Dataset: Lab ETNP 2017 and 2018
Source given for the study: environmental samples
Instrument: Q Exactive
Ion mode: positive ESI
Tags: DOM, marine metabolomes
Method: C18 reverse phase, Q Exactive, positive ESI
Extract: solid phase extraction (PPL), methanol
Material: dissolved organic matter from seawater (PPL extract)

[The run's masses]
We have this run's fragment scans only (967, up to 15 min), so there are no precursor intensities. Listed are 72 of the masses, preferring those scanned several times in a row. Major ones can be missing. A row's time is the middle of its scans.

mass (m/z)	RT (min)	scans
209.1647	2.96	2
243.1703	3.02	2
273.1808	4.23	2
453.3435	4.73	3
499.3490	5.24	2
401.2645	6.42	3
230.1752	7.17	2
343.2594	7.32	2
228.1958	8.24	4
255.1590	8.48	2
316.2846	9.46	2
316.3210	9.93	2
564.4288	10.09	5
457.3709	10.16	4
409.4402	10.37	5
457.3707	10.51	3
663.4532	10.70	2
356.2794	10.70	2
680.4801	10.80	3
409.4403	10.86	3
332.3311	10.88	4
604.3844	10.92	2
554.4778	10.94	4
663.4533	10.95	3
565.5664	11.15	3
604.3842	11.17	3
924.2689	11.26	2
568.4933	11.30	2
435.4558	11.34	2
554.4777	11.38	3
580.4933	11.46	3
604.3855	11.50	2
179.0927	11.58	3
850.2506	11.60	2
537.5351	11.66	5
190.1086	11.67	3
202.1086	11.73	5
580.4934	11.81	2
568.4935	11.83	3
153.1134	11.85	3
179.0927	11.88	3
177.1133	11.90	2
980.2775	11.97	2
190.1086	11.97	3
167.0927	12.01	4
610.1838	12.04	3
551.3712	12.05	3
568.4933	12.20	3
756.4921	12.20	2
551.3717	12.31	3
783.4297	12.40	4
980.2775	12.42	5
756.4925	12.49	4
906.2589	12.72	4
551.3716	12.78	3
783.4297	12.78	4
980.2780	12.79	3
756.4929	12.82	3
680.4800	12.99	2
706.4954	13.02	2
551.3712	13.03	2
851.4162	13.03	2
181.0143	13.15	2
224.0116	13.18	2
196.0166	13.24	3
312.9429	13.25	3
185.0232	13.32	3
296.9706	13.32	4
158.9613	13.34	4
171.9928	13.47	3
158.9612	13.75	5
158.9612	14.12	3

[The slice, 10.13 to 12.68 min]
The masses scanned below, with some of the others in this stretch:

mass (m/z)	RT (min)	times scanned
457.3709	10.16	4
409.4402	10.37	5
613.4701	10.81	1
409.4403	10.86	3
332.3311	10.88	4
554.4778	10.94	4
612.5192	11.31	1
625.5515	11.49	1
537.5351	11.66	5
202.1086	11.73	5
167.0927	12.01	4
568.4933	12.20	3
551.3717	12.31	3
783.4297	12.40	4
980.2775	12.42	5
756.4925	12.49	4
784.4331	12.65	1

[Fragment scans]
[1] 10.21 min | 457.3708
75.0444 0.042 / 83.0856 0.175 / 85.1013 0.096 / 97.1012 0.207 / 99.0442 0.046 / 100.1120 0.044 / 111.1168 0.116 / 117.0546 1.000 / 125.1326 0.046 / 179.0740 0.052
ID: Candidate ion formulas, none certain: C27H53O3S+, score 0.58. The first would be C27H52O3S as [M+H]+. If C27H53O3S+: peaks explained: 179.0740 C7H15O3S+, 125.1326 C9H17+, 117.0546 C5H9O3+, 111.1168 C8H15+, 99.0442 C5H7O2+, 97.1012 C7H13+, 85.1013 C6H13+, 83.0856 C6H11+, 75.0444 C3H7O2+.

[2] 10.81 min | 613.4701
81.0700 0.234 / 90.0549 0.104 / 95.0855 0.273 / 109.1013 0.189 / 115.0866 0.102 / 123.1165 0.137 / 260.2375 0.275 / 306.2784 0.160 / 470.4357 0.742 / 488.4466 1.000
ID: Ion formula probably C34H66N2O5P+. This ion alone may not settle the call.
Peak formulas, by exact mass: 81.0700 C6H9+ | 90.0549 C3H8NO2+ | 95.0855 C7H11+ | 109.1013 C8H13+ | 115.0866 C5H11N2O+ | 123.1165 C9H15+ | 260.2375 C18H30N+ | 306.2784 C20H36NO+ | 470.4357 C32H56NO+ | 488.4466 C32H58NO2+

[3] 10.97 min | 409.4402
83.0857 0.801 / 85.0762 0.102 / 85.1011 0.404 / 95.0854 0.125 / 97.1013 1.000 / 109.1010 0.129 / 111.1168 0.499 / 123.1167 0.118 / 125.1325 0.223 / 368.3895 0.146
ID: Ion C28H57O+, likely [M+H]+ of C28H56O; structure open.
Peak formulas, by exact mass: 83.0857 C6H11+ | 85.1011 C6H13+ | 95.0854 C7H11+ | 97.1013 C7H13+ | 109.1010 C8H13+ | 111.1168 C8H15+ | 123.1167 C9H15+ | 125.1325 C9H17+

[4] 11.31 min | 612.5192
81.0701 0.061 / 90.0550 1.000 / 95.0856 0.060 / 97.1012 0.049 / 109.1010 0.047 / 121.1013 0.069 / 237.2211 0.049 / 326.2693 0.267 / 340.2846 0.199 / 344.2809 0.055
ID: Ion formula probably C36H70NO6+.
Peak formulas, by exact mass: 81.0701 C6H9+ | 90.0550 C3H8NO2+ | 95.0856 C7H11+ | 97.1012 C7H13+ | 109.1010 C8H13+ | 121.1013 C9H13+ | 237.2211 C16H29O+ | 326.2693 C19H36NO3+ | 340.2846 C20H38NO3+

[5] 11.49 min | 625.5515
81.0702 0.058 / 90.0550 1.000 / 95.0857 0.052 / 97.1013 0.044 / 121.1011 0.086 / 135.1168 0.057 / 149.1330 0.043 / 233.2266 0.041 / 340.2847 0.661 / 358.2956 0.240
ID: Ion C37H73N2O5+, likely [M+NH4]+ of C37H69NO5; structure open.
Candidates for C37H69NO5 [M+NH4]+, with the chance of each: COC(=O)CNC(=O)CC(CCCCCCCCCCCC(C)C)OC(=O)CCC=CCCCCCCCCCC(C)C (in silico) (17%) | none of these (83%)
Peak formulas, by exact mass: 81.0702 C6H9+ | 90.0550 C3H8NO2+ | 95.0857 C7H11+ | 97.1013 C7H13+ | 121.1011 C9H13+ | 135.1168 C10H15+ | 149.1330 C11H17+ | 233.2266 C17H29+ | 340.2847 C20H38NO3+ | 358.2956 C20H40NO4+

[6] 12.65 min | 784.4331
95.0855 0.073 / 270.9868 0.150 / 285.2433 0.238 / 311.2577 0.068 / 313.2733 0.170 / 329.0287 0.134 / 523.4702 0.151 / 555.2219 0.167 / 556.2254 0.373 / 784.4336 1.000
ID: Small ions: 95.0855 C7H11+.

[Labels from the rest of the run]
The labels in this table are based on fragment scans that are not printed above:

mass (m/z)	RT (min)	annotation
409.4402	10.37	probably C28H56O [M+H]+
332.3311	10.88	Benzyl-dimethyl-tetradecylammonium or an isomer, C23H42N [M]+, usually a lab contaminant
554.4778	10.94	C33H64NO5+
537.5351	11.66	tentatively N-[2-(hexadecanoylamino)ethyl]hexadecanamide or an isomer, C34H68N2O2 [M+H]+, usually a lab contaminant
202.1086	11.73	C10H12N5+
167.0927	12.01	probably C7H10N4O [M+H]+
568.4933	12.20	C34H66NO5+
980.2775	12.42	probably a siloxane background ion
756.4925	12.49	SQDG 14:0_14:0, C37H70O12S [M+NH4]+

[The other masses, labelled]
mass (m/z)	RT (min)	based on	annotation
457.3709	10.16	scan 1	no label
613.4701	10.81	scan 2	tentatively C34H66N2O5P+
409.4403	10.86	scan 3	probably C28H56O [M+H]+
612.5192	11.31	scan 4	tentatively C36H70NO6+
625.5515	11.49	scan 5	probably C37H69NO5 [M+NH4]+
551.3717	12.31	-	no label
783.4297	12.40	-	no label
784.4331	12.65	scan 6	no label